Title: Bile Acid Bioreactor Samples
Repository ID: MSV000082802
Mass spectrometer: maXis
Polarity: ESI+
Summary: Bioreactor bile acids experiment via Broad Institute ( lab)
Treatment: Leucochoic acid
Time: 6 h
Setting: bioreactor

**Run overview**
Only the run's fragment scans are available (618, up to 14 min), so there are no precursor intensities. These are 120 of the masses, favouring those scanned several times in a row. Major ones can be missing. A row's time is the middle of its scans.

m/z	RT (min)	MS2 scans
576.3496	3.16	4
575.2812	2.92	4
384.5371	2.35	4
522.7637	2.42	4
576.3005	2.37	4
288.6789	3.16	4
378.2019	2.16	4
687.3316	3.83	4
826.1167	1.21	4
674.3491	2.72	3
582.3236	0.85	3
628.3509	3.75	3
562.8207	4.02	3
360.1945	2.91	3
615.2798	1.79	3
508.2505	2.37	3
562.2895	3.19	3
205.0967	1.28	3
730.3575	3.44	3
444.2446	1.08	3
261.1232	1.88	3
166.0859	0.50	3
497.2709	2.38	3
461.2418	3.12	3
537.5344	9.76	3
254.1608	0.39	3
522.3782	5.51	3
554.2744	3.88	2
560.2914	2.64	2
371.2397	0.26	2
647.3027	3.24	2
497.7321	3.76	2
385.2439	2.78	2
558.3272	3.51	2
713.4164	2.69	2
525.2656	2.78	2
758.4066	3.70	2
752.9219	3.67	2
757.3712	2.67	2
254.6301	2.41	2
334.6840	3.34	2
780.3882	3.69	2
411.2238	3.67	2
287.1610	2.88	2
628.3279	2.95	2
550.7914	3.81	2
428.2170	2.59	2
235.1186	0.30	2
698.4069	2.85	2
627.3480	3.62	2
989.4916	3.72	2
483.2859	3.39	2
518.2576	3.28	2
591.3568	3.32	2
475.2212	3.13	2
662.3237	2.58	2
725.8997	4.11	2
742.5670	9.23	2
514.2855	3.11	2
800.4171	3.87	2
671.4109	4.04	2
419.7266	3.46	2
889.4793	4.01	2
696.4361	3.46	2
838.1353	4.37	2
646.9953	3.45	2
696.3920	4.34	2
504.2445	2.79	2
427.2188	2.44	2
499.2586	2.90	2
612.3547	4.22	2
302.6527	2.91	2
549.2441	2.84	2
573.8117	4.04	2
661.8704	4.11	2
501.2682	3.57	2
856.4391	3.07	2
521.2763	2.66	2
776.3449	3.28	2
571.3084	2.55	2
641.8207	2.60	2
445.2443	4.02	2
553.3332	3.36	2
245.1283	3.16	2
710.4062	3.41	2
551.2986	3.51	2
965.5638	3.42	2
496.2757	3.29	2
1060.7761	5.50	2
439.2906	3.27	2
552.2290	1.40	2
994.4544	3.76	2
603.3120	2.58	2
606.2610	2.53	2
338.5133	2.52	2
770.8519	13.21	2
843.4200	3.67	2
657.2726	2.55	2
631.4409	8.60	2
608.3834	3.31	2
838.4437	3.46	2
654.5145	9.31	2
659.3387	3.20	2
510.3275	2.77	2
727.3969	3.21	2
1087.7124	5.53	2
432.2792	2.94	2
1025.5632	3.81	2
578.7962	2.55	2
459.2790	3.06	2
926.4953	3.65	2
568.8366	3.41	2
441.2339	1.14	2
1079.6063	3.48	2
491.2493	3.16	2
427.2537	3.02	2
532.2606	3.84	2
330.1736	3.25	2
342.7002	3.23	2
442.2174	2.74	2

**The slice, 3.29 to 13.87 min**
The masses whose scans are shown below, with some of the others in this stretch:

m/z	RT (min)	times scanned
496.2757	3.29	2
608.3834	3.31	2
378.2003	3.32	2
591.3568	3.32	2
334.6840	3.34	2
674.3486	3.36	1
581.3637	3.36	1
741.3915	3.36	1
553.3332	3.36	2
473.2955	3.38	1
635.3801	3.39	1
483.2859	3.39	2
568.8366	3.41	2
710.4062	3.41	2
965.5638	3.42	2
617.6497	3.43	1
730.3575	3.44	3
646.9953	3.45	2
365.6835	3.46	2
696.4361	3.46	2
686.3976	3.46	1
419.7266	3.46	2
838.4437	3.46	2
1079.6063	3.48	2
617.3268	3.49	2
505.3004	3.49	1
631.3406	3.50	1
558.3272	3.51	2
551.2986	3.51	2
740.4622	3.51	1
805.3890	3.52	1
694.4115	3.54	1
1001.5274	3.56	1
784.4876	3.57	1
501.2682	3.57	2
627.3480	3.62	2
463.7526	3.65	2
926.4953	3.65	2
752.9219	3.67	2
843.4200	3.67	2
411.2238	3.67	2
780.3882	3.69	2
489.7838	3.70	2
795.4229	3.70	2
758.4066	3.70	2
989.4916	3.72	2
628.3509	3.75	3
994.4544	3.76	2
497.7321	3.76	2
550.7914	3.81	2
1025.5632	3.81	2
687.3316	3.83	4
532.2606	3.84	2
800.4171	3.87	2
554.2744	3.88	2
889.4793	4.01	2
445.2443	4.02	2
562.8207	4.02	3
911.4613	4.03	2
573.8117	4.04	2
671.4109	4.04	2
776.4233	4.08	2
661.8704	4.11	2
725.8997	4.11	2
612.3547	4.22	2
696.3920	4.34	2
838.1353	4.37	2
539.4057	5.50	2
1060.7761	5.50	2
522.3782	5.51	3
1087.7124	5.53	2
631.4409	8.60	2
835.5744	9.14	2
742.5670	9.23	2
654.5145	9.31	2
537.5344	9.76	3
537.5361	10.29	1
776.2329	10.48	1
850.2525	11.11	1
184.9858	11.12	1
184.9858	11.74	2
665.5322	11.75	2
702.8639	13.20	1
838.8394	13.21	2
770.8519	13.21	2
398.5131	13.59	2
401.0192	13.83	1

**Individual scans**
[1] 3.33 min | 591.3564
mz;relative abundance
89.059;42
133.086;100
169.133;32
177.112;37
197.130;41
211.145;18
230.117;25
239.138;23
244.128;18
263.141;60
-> Assigned product ions: 263.141 C19H19O+, 133.086 C6H13O3+, 89.059 C4H9O2+. Likely HO-PEG13-OH, OCCOCCOCCOCCOCCOCCOCCOCCOCCOCCOCCOCCOCCO (C26H54O14, [M+H]+).
Candidates for C26H54O14 [M+H]+, with the chance of each: HO-PEG13-OH, OCCOCCOCCOCCOCCOCCOCCOCCOCCOCCOCCOCCOCCO (0.82); not listed (0.18)

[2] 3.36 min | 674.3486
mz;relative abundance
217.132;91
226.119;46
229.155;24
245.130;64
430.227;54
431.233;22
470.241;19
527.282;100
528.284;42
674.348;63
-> Fragments: 229.155 C11H21N2O3+, 226.119 C10H16N3O3+, 217.132 C13H17N2O+. Likely CC(C)C(NC(=O)C(CO)NC(=O)C(CCC(N)=O)NC(=O)C1CCCN1C(=O)C1CCCN1C(=O)C(N)Cc1ccccc1)C(=O)O or a close isomer (C32H47N7O9, [M+H]+). Likely class: Polypeptides.

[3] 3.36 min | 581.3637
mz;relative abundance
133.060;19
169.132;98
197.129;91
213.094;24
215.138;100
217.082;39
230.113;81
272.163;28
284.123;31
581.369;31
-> Fragments: 230.113 C9H16N3O4+, 215.138 C10H19N2O3+, 197.129 C10H17N2O2+. [M+H]+ of C28H48N6O7; a weak lead is CC(C)CC(NC(=O)C(NC(=O)C1CCCN1)C(C)C)C(=O)NCC(=O)N1CCCC1C(=O)NC(C(=O)O)C(C)C or something close to it.
Candidates for C28H48N6O7 [M+H]+, with the chance of each: CC(C)CC(NC(=O)C(NC(=O)C1CCCN1)C(C)C)C(=O)NCC(=O)N1CCCC1C(=O)NC(C(=O)O)C(C)C (0.41); not listed (0.59)

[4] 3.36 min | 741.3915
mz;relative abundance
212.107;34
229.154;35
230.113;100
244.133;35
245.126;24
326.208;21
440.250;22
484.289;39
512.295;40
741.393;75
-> C36H53N8O9+; most likely C36H52N8O9 as [M+H]+. No structure assigned. This scan alone may not settle the call.
Candidates for C36H52N8O9 [M+H]+, with the chance of each: CCC(C)C(NC(=O)C1CCCN1C(=O)CNC(=O)C1CCCN1C(=O)C(N)Cc1ccccc1)C(=O)N1CCCC1C(=O)NC(CC(N)=O)C(=O)O (0.44); CC(C)CC(NC(=O)C1CCCN1C(=O)CNC(=O)C1CCCN1C(=O)C(N)Cc1ccccc1)C(=O)N1CCCC1C(=O)NC(CC(N)=O)C(=O)O (in silico) (0.03); not listed (0.53)

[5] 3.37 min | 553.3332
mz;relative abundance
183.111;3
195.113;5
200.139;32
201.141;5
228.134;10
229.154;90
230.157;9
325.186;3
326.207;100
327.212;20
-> Fragments: 229.154 C11H21N2O3+, 228.134 C10H18N3O3+, 200.139 C9H18N3O2+. [M+H]+ of C26H44N6O7; a weak lead is CCC(C)C(NC(=O)C(N)CC(N)=O)C(=O)N1CCCC1C(=O)N1CCCC1C(=O)NC(CC(C)C)C(=O)O or something close to it. Likely class: Polypeptides.

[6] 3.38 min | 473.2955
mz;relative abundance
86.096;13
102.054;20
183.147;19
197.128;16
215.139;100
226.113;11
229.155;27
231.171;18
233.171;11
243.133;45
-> C22H41N4O7+; most likely C22H40N4O7 as [M+H]+. No structure assigned. This scan alone may not settle the call.

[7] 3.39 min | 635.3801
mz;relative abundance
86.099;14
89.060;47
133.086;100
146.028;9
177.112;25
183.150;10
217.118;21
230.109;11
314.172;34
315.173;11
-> Peaks explained: 177.112 C8H17O4+, 133.086 C6H13O3+, 89.060 C4H9O2+. Likely HO-PEG14-OH, OCCOCCOCCOCCOCCOCCOCCOCCOCCOCCOCCOCCOCCOCCO (C28H58O15, [M+H]+).
Candidates for C28H58O15 [M+H]+, with the chance of each: HO-PEG14-OH, OCCOCCOCCOCCOCCOCCOCCOCCOCCOCCOCCOCCOCCOCCO (0.82); not listed (0.18)

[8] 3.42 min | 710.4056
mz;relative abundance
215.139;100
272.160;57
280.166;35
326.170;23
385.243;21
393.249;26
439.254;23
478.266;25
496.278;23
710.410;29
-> Fragments: 496.278 C23H38N5O7+, 280.166 C14H22N3O3+, 215.139 C10H19N2O3+. [M+H]+ of C33H55N7O10; a weak lead is CC(C)CC(NC(=O)C(NC(=O)C1CCCN1C(=O)C(N)CCC(=O)O)C(C)C)C(=O)NCC(=O)N1CCCC1C(=O)NC(C(=O)O)C(C)C or something close to it. Likely class: Polypeptides.

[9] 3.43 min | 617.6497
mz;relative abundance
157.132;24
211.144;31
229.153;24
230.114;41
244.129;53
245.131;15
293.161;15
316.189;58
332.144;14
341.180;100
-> No formula scored well. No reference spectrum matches.

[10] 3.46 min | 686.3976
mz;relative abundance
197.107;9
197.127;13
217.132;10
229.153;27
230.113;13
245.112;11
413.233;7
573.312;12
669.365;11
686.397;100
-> Precursor loses NH3 to 669.365. [M+H]+ of C33H51N9O7; a weak lead is CCC(C)C(NC(=O)C1CCCN1C(=O)C(Cc1ccccc1)NC(=O)C1CCCN1C(=O)CNC(=O)C(N)CCCNC(=N)N)C(=O)O or something close to it. Likely class: Polypeptides. This scan alone may not settle the call.

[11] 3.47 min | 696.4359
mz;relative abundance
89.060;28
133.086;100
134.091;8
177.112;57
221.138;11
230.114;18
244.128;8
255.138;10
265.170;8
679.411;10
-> Precursor loses NH3 to 679.411. Likely HO-PEG15-OH, OCCOCCOCCOCCOCCOCCOCCOCCOCCOCCOCCOCCOCCOCCOCCO (C30H62O16, [M+NH4]+). Likely class: Organooxygen compounds.
Candidates for C30H62O16 [M+NH4]+, with the chance of each: HO-PEG15-OH, OCCOCCOCCOCCOCCOCCOCCOCCOCCOCCOCCOCCOCCOCCOCCO (0.71); not listed (0.29)

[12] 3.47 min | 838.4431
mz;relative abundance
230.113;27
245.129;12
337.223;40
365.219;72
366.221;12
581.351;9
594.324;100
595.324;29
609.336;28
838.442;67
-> [M+H]+ of C41H59N9O10; a weak lead is CCC(C)C(NC(=O)C1CCCN1C(=O)CNC(=O)C1CCCN1C(=O)C(Cc1ccccc1)NC(=O)C1CCCN1)C(=O)N1CCCC1C(=O)NC(CC(N)=O)C(=O)O or something close to it. Likely class: Peptidomimetics.

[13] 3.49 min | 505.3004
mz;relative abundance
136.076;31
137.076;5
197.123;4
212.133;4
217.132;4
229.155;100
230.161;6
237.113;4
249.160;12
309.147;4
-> Assigned product ions: 229.155 C11H21N2O3+, 136.076 C8H10NO+. [M+H]+ of C26H40N4O6; a weak lead is CCC(C)C(NC(=O)C1CCCN1C(=O)C(NC(=O)C(N)Cc1ccc(O)cc1)C(C)CC)C(=O)O or something close to it.
Candidates for C26H40N4O6 [M+H]+, with the chance of each: CCC(C)C(NC(=O)C1CCCN1C(=O)C(NC(=O)C(N)Cc1ccc(O)cc1)C(C)CC)C(=O)O (0.38); CCC(C)C(NC(=O)C1CCCN1C(=O)C(CC(C)C)NC(=O)C(N)Cc1ccc(O)cc1)C(=O)O (in silico) (0.03); CCC(C)C(NC(=O)C(N)Cc1ccc(O)cc1)C(=O)N1CCCC1C(=O)NC(CC(C)C)C(=O)O (in silico) (0.03); not listed (0.56)

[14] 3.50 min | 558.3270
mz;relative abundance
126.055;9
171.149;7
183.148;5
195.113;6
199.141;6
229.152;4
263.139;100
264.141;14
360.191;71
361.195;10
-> Peaks explained: 263.139 C14H19N2O3+, 195.113 C10H15N2O2+, 183.148 C10H19N2O+, 171.149 C9H19N2O+, 126.055 C6H8NO2+. Likely CC(C)C(N)C(=O)NC(C(=O)N1CCCC1C(=O)N1CCCC1C(=O)NC(Cc1ccccc1)C(=O)O)C(C)C or a close isomer (C29H43N5O6, [M+H]+).

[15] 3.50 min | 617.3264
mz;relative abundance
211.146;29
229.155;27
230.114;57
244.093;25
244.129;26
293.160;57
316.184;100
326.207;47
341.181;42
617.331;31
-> C30H45N6O8+; most likely C30H44N6O8 as [M+H]+. No structure assigned. Likely class: Polypeptides. This scan alone may not settle the call.
Candidates for C30H44N6O8 [M+H]+, with the chance of each: CCC(C)C(NC(=O)C1CCCN1C(=O)C(Cc1ccccc1)NC(=O)C1CCCN1C(=O)CN)C(=O)NC(CO)C(=O)O (in silico) (0.07); CC(C)CC(NC(=O)C1CCCN1C(=O)C(Cc1ccccc1)NC(=O)C1CCCN1C(=O)CN)C(=O)NC(CO)C(=O)O (in silico) (0.03); not listed (0.90)

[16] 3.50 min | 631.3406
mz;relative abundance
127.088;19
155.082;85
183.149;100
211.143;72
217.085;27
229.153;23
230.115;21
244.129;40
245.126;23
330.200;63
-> C31H47N6O8+; most likely C31H46N6O8 as [M+H]+. No structure assigned. Likely class: Polypeptides. This scan alone may not settle the call.

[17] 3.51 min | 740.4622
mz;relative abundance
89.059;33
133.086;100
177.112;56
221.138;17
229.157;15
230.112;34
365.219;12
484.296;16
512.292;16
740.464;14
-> Fragments: 221.138 C10H21O5+, 177.112 C8H17O4+, 133.086 C6H13O3+, 89.059 C4H9O2+. [M+NH4]+ of C32H66O17; best candidate, uncertain: HO-PEG16-OH, OCCOCCOCCOCCOCCOCCOCCOCCOCCOCCOCCOCCOCCOCCOCCOCCO.
Candidates for C32H66O17 [M+NH4]+, with the chance of each: HO-PEG16-OH, OCCOCCOCCOCCOCCOCCOCCOCCOCCOCCOCCOCCOCCOCCOCCOCCO (0.63); not listed (0.37)

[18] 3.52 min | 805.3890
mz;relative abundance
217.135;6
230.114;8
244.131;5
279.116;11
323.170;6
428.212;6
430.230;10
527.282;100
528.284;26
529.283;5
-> C37H57N8O10S+; most likely C37H56N8O10S as [M+H]+. No structure assigned.
Candidates for C37H56N8O10S [M+H]+, with the chance of each: CSCCC(N)C(=O)NC(Cc1ccccc1)C(=O)N1CCCC1C(=O)N1CCCC1C(=O)NC(CCC(N)=O)C(=O)NC(CO)C(=O)NC(C(=O)O)C(C)C (in silico) (0.21); not listed (0.79)

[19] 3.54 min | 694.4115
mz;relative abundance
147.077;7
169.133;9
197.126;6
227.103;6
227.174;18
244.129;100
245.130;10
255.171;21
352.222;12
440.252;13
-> Assigned ions: 255.171 C13H23N2O3+, 227.174 C12H23N2O2+, 169.133 C9H17N2O+. C33H56N7O9+; most likely C33H55N7O9 as [M+H]+. No structure assigned.

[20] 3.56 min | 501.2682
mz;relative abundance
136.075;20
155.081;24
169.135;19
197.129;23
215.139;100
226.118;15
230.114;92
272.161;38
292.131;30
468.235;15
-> No formula scored well. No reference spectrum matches.

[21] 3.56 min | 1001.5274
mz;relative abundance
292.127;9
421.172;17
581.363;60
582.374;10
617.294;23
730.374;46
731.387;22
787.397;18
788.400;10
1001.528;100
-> [M+H]+ of C47H72N10O14; a weak lead is CC(C)CC(NC(=O)C(NC(=O)C1CCCN1C(=O)C(CCC(=O)O)NC(=O)C(CCC(N)=O)NC(=O)C(N)Cc1ccc(O)cc1)C(C)C)C(=O)NCC(=O)N1CCCC1C(=O)NC(C(=O)O)C(C)C or something close to it. Likely class: Carboxylic acids and derivatives.
Candidates for C47H72N10O14 [M+H]+, with the chance of each: CC(C)CC(NC(=O)C(NC(=O)C1CCCN1C(=O)C(CCC(=O)O)NC(=O)C(CCC(N)=O)NC(=O)C(N)Cc1ccc(O)cc1)C(C)C)C(=O)NCC(=O)N1CCCC1C(=O)NC(C(=O)O)C(C)C (0.43); not listed (0.57)

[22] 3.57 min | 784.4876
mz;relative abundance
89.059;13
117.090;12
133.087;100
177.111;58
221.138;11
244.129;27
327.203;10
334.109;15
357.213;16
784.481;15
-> Peaks explained: 177.111 C8H17O4+, 133.087 C6H13O3+. [M+NH4]+ of C34H70O18; best candidate, uncertain: HO-PEG17-OH, OCCOCCOCCOCCOCCOCCOCCOCCOCCOCCOCCOCCOCCOCCOCCOCCOCCO.
Candidates for C34H70O18 [M+NH4]+, with the chance of each: HO-PEG17-OH, OCCOCCOCCOCCOCCOCCOCCOCCOCCOCCOCCOCCOCCOCCOCCOCCOCCO (0.56); not listed (0.44)

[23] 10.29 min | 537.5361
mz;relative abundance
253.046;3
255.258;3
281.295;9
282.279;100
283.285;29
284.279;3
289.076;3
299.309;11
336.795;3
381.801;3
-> Assigned ions: 299.309 C18H39N2O+, 282.279 C18H36NO+, 281.295 C18H37N2+. [M+H]+ of C34H68N2O2; a weak lead is N-[2-(hexadecanoylamino)ethyl]hexadecanamide, CCCCCCCCCCCCCCCC(=O)NCCNC(=O)CCCCCCCCCCCCCCC or something close to it. Likely class: Fatty Acyls.

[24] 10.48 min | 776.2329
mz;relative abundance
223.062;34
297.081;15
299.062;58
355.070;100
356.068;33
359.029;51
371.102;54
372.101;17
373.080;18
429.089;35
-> Reads as siloxane background ion.

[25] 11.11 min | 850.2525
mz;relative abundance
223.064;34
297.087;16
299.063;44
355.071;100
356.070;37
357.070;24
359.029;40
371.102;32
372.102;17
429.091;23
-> Reads as siloxane background ion.

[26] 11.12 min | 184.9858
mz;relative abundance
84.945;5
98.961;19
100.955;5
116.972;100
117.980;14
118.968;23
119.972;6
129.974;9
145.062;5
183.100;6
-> Reads as inorganic or metal-containing ion.

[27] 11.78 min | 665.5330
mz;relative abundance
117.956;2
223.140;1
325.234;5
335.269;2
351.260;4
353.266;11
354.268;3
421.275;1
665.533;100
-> Tentative composition C38H74NaO7+.

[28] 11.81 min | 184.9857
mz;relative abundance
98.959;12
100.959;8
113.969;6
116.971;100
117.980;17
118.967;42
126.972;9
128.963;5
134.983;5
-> Reads as inorganic or metal-containing ion.

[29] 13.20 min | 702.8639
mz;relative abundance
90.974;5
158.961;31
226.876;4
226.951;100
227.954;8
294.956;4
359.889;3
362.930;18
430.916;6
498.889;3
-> Reads as salt cluster ion. This scan alone may not settle the call.

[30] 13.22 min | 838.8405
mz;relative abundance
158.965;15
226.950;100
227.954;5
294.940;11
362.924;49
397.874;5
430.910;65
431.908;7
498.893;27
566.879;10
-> Reads as salt cluster ion.

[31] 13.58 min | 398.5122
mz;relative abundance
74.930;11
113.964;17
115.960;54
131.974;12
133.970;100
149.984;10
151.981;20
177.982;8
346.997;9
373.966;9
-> Reads as inorganic or metal-containing ion.

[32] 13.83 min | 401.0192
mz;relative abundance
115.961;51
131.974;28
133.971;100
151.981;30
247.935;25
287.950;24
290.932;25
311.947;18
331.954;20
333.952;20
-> Reads as inorganic or metal-containing ion.

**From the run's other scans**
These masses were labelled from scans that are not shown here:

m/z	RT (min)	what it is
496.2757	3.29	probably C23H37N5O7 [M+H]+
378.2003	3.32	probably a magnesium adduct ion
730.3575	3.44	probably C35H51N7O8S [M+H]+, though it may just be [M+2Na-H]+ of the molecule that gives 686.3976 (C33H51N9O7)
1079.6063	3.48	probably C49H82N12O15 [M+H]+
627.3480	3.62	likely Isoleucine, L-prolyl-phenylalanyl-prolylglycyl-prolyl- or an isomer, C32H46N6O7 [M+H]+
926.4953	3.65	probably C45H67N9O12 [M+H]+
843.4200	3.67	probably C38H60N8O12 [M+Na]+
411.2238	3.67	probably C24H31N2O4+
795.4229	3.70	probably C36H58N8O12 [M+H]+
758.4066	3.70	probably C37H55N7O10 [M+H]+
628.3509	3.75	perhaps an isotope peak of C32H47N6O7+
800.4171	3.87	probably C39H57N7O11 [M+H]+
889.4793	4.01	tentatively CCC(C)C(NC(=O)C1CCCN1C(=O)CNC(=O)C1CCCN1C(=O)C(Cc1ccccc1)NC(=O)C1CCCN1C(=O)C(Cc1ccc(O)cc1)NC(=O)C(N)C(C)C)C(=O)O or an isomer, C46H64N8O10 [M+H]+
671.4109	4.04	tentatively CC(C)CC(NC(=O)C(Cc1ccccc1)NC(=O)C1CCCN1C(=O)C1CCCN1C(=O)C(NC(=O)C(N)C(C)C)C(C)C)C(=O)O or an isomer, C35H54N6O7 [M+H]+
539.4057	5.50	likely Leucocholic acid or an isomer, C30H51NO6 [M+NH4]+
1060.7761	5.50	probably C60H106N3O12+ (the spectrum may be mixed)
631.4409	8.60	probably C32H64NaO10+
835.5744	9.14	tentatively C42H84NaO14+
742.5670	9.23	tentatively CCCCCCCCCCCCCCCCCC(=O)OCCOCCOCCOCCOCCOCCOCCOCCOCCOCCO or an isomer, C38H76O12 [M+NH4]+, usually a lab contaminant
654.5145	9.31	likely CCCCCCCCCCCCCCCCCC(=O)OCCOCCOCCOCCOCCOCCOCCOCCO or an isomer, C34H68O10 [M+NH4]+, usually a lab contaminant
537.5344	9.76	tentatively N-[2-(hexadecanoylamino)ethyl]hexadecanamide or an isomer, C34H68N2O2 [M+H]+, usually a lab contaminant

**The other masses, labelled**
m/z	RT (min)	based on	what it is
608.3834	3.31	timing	probably [M+NH4]+ of the molecule that gives 591.3568 (likely HO-PEG13-OH), usually a lab contaminant
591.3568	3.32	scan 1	likely HO-PEG13-OH, C26H54O14 [M+H]+, usually a lab contaminant
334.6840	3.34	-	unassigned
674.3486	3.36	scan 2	likely CC(C)C(NC(=O)C(CO)NC(=O)C(CCC(N)=O)NC(=O)C1CCCN1C(=O)C1CCCN1C(=O)C(N)Cc1ccccc1)C(=O)O or an isomer, C32H47N7O9 [M+H]+
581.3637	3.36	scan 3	tentatively CC(C)CC(NC(=O)C(NC(=O)C1CCCN1)C(C)C)C(=O)NCC(=O)N1CCCC1C(=O)NC(C(=O)O)C(C)C or an isomer, C28H48N6O7 [M+H]+
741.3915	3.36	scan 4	probably C36H52N8O9 [M+H]+
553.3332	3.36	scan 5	tentatively CCC(C)C(NC(=O)C(N)CC(N)=O)C(=O)N1CCCC1C(=O)N1CCCC1C(=O)NC(CC(C)C)C(=O)O or an isomer, C26H44N6O7 [M+H]+
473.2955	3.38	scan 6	probably C22H40N4O7 [M+H]+
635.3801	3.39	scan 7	likely HO-PEG14-OH, C28H58O15 [M+H]+, usually a lab contaminant
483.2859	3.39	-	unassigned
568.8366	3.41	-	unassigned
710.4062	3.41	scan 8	tentatively CC(C)CC(NC(=O)C(NC(=O)C1CCCN1C(=O)C(N)CCC(=O)O)C(C)C)C(=O)NCC(=O)N1CCCC1C(=O)NC(C(=O)O)C(C)C or an isomer, C33H55N7O10 [M+H]+
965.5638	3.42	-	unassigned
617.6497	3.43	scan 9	unassigned
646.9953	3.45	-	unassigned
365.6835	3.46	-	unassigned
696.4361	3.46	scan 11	likely HO-PEG15-OH, C30H62O16 [M+NH4]+, usually a lab contaminant
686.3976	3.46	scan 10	tentatively CCC(C)C(NC(=O)C1CCCN1C(=O)C(Cc1ccccc1)NC(=O)C1CCCN1C(=O)CNC(=O)C(N)CCCNC(=N)N)C(=O)O or an isomer, C33H51N9O7 [M+H]+
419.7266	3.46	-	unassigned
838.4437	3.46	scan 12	tentatively CCC(C)C(NC(=O)C1CCCN1C(=O)CNC(=O)C1CCCN1C(=O)C(Cc1ccccc1)NC(=O)C1CCCN1)C(=O)N1CCCC1C(=O)NC(CC(N)=O)C(=O)O or an isomer, C41H59N9O10 [M+H]+
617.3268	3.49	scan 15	probably C30H44N6O8 [M+H]+
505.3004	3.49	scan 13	tentatively CCC(C)C(NC(=O)C1CCCN1C(=O)C(NC(=O)C(N)Cc1ccc(O)cc1)C(C)CC)C(=O)O or an isomer, C26H40N4O6 [M+H]+
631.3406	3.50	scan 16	probably C31H46N6O8 [M+H]+
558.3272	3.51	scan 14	likely CC(C)C(N)C(=O)NC(C(=O)N1CCCC1C(=O)N1CCCC1C(=O)NC(Cc1ccccc1)C(=O)O)C(C)C or an isomer, C29H43N5O6 [M+H]+
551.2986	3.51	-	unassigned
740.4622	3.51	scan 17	tentatively HO-PEG16-OH, C32H66O17 [M+NH4]+, usually a lab contaminant
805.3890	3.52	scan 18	probably C37H56N8O10S [M+H]+
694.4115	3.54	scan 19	probably C33H55N7O9 [M+H]+
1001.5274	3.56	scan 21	tentatively CC(C)CC(NC(=O)C(NC(=O)C1CCCN1C(=O)C(CCC(=O)O)NC(=O)C(CCC(N)=O)NC(=O)C(N)Cc1ccc(O)cc1)C(C)C)C(=O)NCC(=O)N1CCCC1C(=O)NC(C(=O)O)C(C)C or an isomer, C47H72N10O14 [M+H]+
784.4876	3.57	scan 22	tentatively HO-PEG17-OH, C34H70O18 [M+NH4]+, usually a lab contaminant
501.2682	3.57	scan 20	unassigned
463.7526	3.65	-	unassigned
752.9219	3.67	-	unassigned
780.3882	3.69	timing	probably [M+Na]+ of the molecule that gives 758.4066 (C37H55N7O10)
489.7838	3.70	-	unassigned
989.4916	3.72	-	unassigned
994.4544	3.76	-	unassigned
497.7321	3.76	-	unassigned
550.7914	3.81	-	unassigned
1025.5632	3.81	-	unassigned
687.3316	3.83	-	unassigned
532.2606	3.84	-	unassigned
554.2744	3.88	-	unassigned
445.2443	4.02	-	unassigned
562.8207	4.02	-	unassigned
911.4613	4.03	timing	probably [M+Na]+ of the molecule that gives 889.4793 (C46H64N8O10)
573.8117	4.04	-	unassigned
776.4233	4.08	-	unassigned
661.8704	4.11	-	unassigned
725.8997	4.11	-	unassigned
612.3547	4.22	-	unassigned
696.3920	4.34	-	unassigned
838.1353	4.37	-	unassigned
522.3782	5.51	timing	probably [M+H]+ of the molecule that gives 539.4057 (likely Leucocholic acid or an isomer)
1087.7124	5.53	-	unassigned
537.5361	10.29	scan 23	tentatively N-[2-(hexadecanoylamino)ethyl]hexadecanamide or an isomer, C34H68N2O2 [M+H]+, usually a lab contaminant
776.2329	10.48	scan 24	probably a siloxane background ion
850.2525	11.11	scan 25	probably a siloxane background ion
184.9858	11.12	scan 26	probably an inorganic or metal-containing ion
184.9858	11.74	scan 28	probably an inorganic or metal-containing ion
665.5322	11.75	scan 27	tentatively C38H74NaO7+
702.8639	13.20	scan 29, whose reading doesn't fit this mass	unassigned
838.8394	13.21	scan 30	probably a salt cluster ion
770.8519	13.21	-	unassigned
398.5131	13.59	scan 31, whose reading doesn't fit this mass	unassigned
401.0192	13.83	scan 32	probably an inorganic or metal-containing ion

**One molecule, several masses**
- At 3.32 min, 2 masses probably come from one molecule, likely HO-PEG13-OH (C26H54O14), usually a lab contaminant: 591.3568 [M+H]+ and 608.3834 [M+NH4]+.
- At 3.70 min, 2 masses probably come from one molecule, C37H55N7O10: 758.4066 [M+H]+ and 780.3882 [M+Na]+.
- At 4.01 min, 2 masses probably come from one molecule, tentatively CCC(C)C(NC(=O)C1CCCN1C(=O)CNC(=O)C1CCCN1C(=O)C(Cc1ccccc1)NC(=O)C1CCCN1C(=O)C(Cc1ccc(O)cc1)NC(=O)C(N)C(C)C)C(=O)O or an isomer (C46H64N8O10): 889.4793 [M+H]+ and 911.4613 [M+Na]+.
- At 5.50 min, 2 masses probably come from one molecule, likely Leucocholic acid or an isomer (C30H51NO6): 539.4057 [M+NH4]+ and 522.3782 [M+H]+.